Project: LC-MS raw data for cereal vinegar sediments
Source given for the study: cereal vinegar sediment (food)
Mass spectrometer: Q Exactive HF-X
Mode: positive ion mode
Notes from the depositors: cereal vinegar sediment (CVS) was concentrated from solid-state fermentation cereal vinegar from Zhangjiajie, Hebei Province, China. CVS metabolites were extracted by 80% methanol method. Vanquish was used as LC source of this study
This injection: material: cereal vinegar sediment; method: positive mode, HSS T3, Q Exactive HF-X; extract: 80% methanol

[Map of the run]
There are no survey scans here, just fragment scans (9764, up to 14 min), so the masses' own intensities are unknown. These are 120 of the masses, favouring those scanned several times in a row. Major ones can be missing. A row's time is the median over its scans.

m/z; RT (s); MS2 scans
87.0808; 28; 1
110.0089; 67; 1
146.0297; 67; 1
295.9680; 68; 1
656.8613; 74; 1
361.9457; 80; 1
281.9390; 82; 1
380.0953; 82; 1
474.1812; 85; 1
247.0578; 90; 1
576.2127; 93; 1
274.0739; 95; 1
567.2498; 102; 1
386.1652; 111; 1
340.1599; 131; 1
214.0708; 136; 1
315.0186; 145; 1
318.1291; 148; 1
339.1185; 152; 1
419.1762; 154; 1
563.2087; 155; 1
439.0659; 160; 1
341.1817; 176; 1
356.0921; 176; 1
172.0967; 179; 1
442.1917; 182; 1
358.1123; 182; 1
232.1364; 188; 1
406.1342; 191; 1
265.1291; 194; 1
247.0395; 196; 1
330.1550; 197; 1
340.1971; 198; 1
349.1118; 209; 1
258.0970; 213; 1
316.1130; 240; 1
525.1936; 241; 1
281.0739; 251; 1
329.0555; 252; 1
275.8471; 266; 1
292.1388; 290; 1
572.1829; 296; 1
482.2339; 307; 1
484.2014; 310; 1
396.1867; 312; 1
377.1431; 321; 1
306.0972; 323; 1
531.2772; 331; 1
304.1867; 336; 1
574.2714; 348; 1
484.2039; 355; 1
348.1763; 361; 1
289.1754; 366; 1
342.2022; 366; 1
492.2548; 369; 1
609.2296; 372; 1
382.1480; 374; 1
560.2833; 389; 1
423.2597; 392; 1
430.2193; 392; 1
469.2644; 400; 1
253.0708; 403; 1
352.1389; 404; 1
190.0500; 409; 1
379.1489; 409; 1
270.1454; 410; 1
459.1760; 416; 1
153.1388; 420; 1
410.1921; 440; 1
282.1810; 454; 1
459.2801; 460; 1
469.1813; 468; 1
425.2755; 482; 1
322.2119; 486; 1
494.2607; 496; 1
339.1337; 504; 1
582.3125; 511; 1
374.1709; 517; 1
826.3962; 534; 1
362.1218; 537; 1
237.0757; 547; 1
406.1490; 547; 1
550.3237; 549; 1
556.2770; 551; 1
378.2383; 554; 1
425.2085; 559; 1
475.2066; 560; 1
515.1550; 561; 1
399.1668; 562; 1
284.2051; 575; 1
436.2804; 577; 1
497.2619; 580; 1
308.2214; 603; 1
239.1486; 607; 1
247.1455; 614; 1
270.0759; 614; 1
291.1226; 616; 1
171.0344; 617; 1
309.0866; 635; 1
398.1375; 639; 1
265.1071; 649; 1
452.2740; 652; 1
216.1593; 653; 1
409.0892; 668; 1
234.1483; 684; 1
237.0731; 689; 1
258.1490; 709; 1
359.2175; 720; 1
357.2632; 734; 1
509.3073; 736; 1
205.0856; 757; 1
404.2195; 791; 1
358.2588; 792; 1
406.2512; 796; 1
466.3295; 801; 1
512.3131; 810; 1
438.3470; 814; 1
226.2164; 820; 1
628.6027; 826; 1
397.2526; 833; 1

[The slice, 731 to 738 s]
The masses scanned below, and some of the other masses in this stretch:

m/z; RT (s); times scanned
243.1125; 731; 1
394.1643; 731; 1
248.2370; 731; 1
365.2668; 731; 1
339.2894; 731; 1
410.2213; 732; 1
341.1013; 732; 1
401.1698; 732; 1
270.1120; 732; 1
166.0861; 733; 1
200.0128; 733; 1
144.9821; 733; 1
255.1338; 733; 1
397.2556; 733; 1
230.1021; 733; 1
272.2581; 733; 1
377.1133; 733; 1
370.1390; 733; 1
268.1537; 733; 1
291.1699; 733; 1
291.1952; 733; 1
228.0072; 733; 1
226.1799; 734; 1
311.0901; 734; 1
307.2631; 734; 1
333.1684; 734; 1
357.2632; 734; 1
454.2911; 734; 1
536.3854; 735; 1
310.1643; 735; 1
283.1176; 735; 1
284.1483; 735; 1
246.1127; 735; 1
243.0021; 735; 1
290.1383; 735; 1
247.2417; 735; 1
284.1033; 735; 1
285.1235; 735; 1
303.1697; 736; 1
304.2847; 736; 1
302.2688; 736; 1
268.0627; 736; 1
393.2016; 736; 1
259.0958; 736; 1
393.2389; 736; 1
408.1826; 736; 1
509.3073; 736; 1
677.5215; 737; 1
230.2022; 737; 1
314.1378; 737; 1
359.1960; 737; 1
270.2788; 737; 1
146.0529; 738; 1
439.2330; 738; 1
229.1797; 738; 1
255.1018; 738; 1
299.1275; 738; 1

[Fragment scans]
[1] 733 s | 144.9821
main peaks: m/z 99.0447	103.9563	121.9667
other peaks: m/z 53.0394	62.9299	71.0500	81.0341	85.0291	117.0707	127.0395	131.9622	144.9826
Likely inorganic or metal-containing ion. Confidence 0.80.

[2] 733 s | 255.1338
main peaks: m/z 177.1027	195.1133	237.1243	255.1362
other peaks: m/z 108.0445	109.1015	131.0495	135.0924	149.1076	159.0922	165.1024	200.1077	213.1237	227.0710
Ion C12H19N2O4+, likely [M+H]+ of C12H18N2O4; structure open. Confidence 0.94.
Peak formulas, by exact mass: 255.1362 C12H19N2O4+ precursor; 237.1243 C12H17N2O3+; 213.1237 C10H17N2O3+; 195.1133 C10H15N2O2+; 177.1027 C10H13N2O+; 165.1024 C9H13N2O+; 159.0922 C10H11N2+; 149.1076 C9H13N2+; 135.0924 C8H11N2+; 131.0495 C9H7O+; 109.1015 C8H13+; 108.0445 C6H6NO+

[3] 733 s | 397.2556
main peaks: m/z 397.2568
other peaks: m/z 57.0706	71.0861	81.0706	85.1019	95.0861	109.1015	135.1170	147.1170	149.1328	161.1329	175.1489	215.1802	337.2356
Tentative formulas, best first: C20H38NaO6+ 0.13. Losses from the precursor: C2H4O2 to 337.2356. Low-mass fragments fit 161.1329 C12H17+, 149.1328 C11H17+, 147.1170 C11H15+, 135.1170 C10H15+, 109.1015 C8H13+, 95.0861 C7H11+, 85.1019 C6H13+, 81.0706 C6H9+, 71.0861 C5H11+, 57.0706 C4H9+.

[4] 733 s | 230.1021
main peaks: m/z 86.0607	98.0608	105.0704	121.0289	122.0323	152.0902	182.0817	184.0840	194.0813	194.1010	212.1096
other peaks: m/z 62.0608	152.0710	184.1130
Best ion formula, uncertain: C10H16NO5+. Confidence 0.66.
Peak formulas, by exact mass: 194.0813 C10H12NO3+; 182.0817 C9H12NO3+; 152.0710 C8H10NO2+; 121.0289 C7H5O2+; 105.0704 C8H9+; 98.0608 C5H8NO+; 86.0607 C4H8NO+; 62.0608 C2H8NO+

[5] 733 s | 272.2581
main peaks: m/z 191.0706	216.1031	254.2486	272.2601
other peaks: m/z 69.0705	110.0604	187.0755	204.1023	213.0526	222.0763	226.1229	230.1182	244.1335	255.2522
Ion C16H34NO2+, likely [M+H]+ of C16H33NO2; structure open. Confidence 0.83.
Peak formulas, by exact mass: 272.2601 C16H34NO2+ precursor; 254.2486 C16H32NO+; 69.0705 C5H9+

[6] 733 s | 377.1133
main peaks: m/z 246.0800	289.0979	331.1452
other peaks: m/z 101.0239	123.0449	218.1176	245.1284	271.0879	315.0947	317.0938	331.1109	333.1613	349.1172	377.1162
Losses from the precursor: C2H4O2 to 317.0938. Low-mass fragments fit 101.0239 C4H5O3+.

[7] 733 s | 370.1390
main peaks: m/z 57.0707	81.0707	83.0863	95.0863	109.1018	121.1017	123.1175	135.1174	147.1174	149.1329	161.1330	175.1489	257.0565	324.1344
Losses from the precursor: CH2O2 to 324.1344. Low-mass fragments fit 161.1330 C12H17+, 149.1329 C11H17+, 147.1174 C11H15+, 135.1174 C10H15+, 123.1175 C9H15+, 121.1017 C9H13+, 109.1018 C8H13+, 95.0863 C7H11+, 83.0863 C6H11+, 81.0707 C6H9+, 57.0707 C4H9+.

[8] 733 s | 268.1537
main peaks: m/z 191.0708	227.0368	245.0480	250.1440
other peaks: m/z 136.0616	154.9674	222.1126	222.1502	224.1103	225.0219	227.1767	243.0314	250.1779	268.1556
Best ion formula, uncertain: C14H22NO4+.

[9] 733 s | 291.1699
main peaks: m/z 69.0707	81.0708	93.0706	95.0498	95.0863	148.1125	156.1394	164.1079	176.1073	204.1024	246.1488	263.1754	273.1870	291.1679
Losses from the precursor: CO to 263.1754, CH3NO to 246.1488. Low-mass fragments fit 164.1079 C10H14NO+, 156.1394 C9H18NO+, 148.1125 C10H14N+, 95.0863 C7H11+, 95.0498 C6H7O+, 93.0706 C7H9+, 81.0708 C6H9+, 69.0707 C5H9+.

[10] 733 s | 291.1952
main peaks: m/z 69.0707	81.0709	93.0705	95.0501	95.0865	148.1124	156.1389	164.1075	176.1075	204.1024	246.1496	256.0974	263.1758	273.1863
The ion is C18H27O3+.

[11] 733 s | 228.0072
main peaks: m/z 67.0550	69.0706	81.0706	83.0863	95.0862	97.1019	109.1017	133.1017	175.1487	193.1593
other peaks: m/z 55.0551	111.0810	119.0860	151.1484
Unknown.

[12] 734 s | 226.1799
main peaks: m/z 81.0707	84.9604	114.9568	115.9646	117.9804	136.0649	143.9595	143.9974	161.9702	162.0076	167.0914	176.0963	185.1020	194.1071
Best ion formula, uncertain: C13H24NO2+. The call may need more than this one scan. Some main peaks are unassigned, so the spectrum may be mixed.

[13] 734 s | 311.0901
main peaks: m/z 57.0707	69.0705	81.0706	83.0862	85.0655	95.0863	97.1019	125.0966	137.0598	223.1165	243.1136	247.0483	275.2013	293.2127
Low-mass fragments fit 125.0966 C8H13O+, 97.1019 C7H13+, 95.0863 C7H11+, 85.0655 C5H9O+, 83.0862 C6H11+, 81.0706 C6H9+, 69.0705 C5H9+, 57.0707 C4H9+.

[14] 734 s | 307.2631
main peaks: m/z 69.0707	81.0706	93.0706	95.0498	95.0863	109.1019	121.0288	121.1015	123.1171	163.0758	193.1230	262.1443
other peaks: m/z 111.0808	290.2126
The ion is C20H35O2+. Confidence 1.00.
Peak formulas, by exact mass: 193.1230 C12H17O2+; 123.1171 C9H15+; 121.1015 C9H13+; 111.0808 C7H11O+; 109.1019 C8H13+; 95.0863 C7H11+; 95.0498 C6H7O+; 93.0706 C7H9+; 81.0706 C6H9+; 69.0707 C5H9+

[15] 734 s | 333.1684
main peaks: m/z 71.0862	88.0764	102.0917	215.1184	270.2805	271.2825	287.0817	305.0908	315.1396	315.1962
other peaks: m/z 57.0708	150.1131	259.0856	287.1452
Low-mass fragments fit 150.1131 C6H16NO3+, 102.0917 C5H12NO+, 88.0764 C4H10NO+, 71.0862 C5H11+.

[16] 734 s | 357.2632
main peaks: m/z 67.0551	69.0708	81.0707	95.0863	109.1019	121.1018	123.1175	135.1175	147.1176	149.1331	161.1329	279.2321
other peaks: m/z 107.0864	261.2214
Ion C20H37O5+, likely [M+H]+ of C20H36O5; structure open. Confidence 0.80.
Peak formulas, by exact mass: 161.1329 C12H17+; 149.1331 C11H17+; 147.1176 C11H15+; 135.1175 C10H15+; 123.1175 C9H15+; 121.1018 C9H13+; 109.1019 C8H13+; 107.0864 C8H11+; 95.0863 C7H11+; 81.0707 C6H9+; 69.0708 C5H9+; 67.0551 C5H7+

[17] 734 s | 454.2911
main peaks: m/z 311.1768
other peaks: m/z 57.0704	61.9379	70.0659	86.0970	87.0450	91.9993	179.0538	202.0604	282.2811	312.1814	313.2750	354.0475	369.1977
Losses from the precursor: C2H8NO4P to 313.2750. Low-mass fragments fit 87.0450 C4H7O2+.

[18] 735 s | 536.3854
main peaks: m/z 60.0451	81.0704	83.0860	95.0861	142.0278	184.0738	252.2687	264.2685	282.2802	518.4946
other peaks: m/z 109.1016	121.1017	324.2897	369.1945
Low-mass fragments fit 121.1017 C9H13+, 109.1016 C8H13+, 95.0861 C7H11+, 83.0860 C6H11+, 81.0704 C6H9+, 60.0451 C2H6NO+.

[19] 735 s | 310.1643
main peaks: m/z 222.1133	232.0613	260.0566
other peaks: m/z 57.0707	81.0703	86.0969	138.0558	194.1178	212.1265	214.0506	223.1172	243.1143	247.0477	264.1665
Best ion formula, uncertain: C16H24NO5+. Confidence 0.53.
Peak formulas, by exact mass: 222.1133 C12H16NO3+; 194.1178 C11H16NO2+; 138.0558 C7H8NO2+; 86.0969 C5H12N+; 81.0703 C6H9+; 57.0707 C4H9+

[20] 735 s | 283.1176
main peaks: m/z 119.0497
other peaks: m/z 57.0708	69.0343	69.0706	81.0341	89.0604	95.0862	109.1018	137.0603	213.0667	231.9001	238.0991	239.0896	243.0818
Ion C14H19O6+, likely [M+H]+ of C14H18O6; structure open. Confidence 0.99. Class: Benzene and substituted derivatives.
Peak formulas, by exact mass: 137.0603 C8H9O2+; 119.0497 C8H7O+; 109.1018 C8H13+; 95.0862 C7H11+; 89.0604 C4H9O2+; 81.0341 C5H5O+; 69.0706 C5H9+; 69.0343 C4H5O+; 57.0708 C4H9+

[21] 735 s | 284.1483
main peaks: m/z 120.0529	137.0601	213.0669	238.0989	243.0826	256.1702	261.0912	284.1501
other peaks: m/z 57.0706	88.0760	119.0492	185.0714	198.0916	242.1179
Best ion formula, uncertain: C14H22NO5+. A better scan would help confirm this.

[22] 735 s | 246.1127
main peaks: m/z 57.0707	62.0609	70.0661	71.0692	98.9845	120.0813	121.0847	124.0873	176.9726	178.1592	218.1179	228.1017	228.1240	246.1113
The ion is C14H16NO3+. Confidence 0.98.
Peak formulas, by exact mass: 246.1113 C14H16NO3+ precursor; 218.1179 C13H16NO2+; 120.0813 C8H10N+; 70.0661 C4H8N+; 62.0609 C2H8NO+; 57.0707 C4H9+

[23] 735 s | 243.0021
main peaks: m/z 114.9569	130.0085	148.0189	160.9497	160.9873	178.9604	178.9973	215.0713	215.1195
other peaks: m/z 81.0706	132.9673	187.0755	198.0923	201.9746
Unassigned.

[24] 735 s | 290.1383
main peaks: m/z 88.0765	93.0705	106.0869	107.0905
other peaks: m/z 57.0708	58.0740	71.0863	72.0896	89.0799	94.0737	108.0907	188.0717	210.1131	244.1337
Best ion formula, uncertain: C16H20NO4+. Confidence 0.64.
Peak formulas, by exact mass: 244.1337 C15H18NO2+; 210.1131 C11H16NO3+; 188.0717 C11H10NO2+; 106.0869 C4H12NO2+; 93.0705 C7H9+; 88.0765 C4H10NO+; 71.0863 C5H11+; 57.0708 C4H9+

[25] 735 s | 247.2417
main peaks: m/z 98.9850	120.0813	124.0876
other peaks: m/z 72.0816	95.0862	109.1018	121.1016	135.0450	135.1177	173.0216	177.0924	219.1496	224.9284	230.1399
Low-mass fragments fit 135.1177 C10H15+, 121.1016 C9H13+, 109.1018 C8H13+, 95.0862 C7H11+.

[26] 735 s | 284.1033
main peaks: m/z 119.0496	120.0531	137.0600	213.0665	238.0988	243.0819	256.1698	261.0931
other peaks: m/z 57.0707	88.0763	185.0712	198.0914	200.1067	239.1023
[M+H]+ of C15H13N3O3; a weak lead is 2-(9H-pyrido[3,4-b]indole-3-carbonylamino)propanoic acid, CC(NC(=O)c1cc2c(cn1)[nH]c1ccccc12)C(=O)O or something close to it. Confidence 0.51.
Structure candidates for C15H13N3O3 [M+H]+, most likely first: 0.29 2-(9H-pyrido[3,4-b]indole-3-carbonylamino)propanoic acid, CC(NC(=O)c1cc2c(cn1)[nH]c1ccccc12)C(=O)O; 0.71 other
Peak formulas, by exact mass: 238.0988 C14H12N3O+; 213.0665 C12H9N2O2+; 198.0914 C13H12NO+; 185.0712 C11H9N2O+; 137.0600 C8H9O2+; 119.0496 C8H7O+

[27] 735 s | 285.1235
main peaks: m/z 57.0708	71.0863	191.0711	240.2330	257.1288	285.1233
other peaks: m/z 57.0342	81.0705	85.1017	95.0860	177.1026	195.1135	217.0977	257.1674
Best ion formula, uncertain: C16H17N2O3+. The call may need more than this one scan. Confidence 0.60.
Peak formulas, by exact mass: 285.1233 C16H17N2O3+ precursor; 257.1288 C15H17N2O2+; 217.0977 C12H13N2O2+; 191.0711 C11H11O3+; 177.1026 C10H13N2O+; 95.0860 C7H11+; 81.0705 C6H9+; 71.0863 C5H11+; 57.0708 C4H9+; 57.0342 C3H5O+

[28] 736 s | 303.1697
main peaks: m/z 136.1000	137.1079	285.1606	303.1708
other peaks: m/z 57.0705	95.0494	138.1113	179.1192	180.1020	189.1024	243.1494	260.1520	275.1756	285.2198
The ion is C17H23N2O3+. Confidence 0.99.
Peak formulas, by exact mass: 303.1708 C17H23N2O3+ precursor; 285.1606 C17H21N2O2+; 243.1494 C15H19N2O+; 180.1020 C10H14NO2+; 179.1192 C10H15N2O+; 137.1079 C8H13N2+; 136.1000 C8H12N2+•

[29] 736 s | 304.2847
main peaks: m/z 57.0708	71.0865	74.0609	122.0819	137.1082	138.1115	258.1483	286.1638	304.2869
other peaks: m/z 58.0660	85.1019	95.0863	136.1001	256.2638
Best ion formula, uncertain: C17H38NO3+. Confidence 0.59.
Structure candidates for C17H34O3 [M+NH4]+, most likely first: 0.04 2-methoxyhexadecanoic acid, CCCCCCCCCCCCCCC(OC)C(=O)O; 0.03 3-hydroxymargarate, CCCCCCCCCCCCCCC(O)CC(=O)O; 0.93 other
Peak formulas, by exact mass: 304.2869 C17H38NO3+ precursor; 256.2638 C16H34NO+; 122.0819 C4H12NO3+; 95.0863 C7H11+; 85.1019 C6H13+; 74.0609 C3H8NO+; 71.0865 C5H11+; 58.0660 C3H8N+; 57.0708 C4H9+

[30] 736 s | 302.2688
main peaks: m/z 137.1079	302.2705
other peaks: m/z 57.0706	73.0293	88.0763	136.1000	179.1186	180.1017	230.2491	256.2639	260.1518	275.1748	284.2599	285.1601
Losses from the precursor: CH2O2 to 256.2639. Low-mass fragments fit 73.0293 C3H5O2+, 57.0706 C4H9+.

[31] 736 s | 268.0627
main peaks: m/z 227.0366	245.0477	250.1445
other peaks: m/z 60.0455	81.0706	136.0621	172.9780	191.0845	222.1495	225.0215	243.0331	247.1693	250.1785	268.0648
Low-mass fragments fit 136.0621 C5H6N5+, 81.0706 C6H9+.

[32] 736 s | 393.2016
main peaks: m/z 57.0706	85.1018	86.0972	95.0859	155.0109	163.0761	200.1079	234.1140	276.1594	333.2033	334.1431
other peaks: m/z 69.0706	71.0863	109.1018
Best ion formula, uncertain: C20H29N2O6+. A better scan would help confirm this. Confidence 0.71.
Peak formulas, by exact mass: 334.1431 C18H22O6+•; 234.1140 C13H16NO3+; 200.1079 C13H14NO+; 163.0761 C10H11O2+; 109.1018 C8H13+; 95.0859 C7H11+; 86.0972 C5H12N+; 85.1018 C6H13+; 71.0863 C5H11+; 69.0706 C5H9+; 57.0706 C4H9+

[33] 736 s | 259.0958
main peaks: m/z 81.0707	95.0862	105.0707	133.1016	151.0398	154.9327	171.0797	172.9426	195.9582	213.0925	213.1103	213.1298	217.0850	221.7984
Best ion formula, uncertain: C15H15O4+.

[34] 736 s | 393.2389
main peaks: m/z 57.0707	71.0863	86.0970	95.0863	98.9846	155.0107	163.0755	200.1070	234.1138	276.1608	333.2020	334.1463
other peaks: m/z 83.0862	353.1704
Low-mass fragments fit 95.0863 C7H11+, 86.0970 C5H12N+, 83.0862 C6H11+, 71.0863 C5H11+, 57.0707 C4H9+.

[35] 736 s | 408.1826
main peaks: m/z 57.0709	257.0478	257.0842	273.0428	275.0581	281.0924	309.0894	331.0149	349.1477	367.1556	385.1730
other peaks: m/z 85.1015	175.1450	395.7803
Low-mass fragments fit 85.1015 C6H13+.

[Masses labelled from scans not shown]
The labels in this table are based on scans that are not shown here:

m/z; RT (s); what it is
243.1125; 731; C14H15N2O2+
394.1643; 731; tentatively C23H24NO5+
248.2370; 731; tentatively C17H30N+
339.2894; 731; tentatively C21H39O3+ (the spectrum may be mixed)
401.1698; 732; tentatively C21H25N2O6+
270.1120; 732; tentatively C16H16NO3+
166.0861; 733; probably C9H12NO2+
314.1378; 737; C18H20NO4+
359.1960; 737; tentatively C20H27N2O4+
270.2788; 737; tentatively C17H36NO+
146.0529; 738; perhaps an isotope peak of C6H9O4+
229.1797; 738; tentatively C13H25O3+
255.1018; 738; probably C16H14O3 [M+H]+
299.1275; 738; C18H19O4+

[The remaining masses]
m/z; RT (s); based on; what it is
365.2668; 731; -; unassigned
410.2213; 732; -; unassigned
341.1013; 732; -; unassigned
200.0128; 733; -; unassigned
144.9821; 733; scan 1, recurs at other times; probably an inorganic or metal-containing ion (perhaps background, or a peak's tail)
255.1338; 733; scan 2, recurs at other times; probably C12H18N2O4 [M+H]+ (perhaps background, or a peak's tail)
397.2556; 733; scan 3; unassigned
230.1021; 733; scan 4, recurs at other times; tentatively C10H16NO5+ (perhaps background, or a peak's tail)
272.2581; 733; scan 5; probably C16H33NO2 [M+H]+
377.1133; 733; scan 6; unassigned
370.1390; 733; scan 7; unassigned
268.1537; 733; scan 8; tentatively C14H22NO4+
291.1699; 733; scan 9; unassigned
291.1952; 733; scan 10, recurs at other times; probably C18H27O3+ (perhaps background, or a peak's tail)
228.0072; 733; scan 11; unassigned
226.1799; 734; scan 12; tentatively C13H24NO2+ (the spectrum may be mixed)
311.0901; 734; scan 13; unassigned
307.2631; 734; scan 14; C20H35O2+
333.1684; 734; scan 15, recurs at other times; unassigned (perhaps background, or a peak's tail)
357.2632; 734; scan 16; probably C20H36O5 [M+H]+
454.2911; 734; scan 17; unassigned
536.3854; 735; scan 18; unassigned
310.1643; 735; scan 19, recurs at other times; tentatively C16H24NO5+ (perhaps background, or a peak's tail)
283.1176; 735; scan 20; probably C14H18O6 [M+H]+
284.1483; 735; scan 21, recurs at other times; tentatively C14H22NO5+ (perhaps background, or a peak's tail)
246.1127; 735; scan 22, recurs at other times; C14H16NO3+ (perhaps background, or a peak's tail)
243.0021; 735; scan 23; unassigned
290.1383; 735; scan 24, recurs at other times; tentatively C16H20NO4+ (perhaps background, or a peak's tail)
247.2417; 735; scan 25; unassigned
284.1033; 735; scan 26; tentatively 2-(9H-pyrido[3,4-b]indole-3-carbonylamino)propanoic acid or an isomer, C15H13N3O3 [M+H]+
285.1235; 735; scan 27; tentatively C16H17N2O3+
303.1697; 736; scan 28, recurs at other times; C17H23N2O3+ (perhaps background, or a peak's tail)
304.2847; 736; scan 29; tentatively C17H38NO3+
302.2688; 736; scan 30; unassigned
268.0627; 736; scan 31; unassigned
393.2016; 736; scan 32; tentatively C20H29N2O6+
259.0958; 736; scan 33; tentatively C15H15O4+
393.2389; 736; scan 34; unassigned
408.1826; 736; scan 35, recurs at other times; unassigned (perhaps background, or a peak's tail)
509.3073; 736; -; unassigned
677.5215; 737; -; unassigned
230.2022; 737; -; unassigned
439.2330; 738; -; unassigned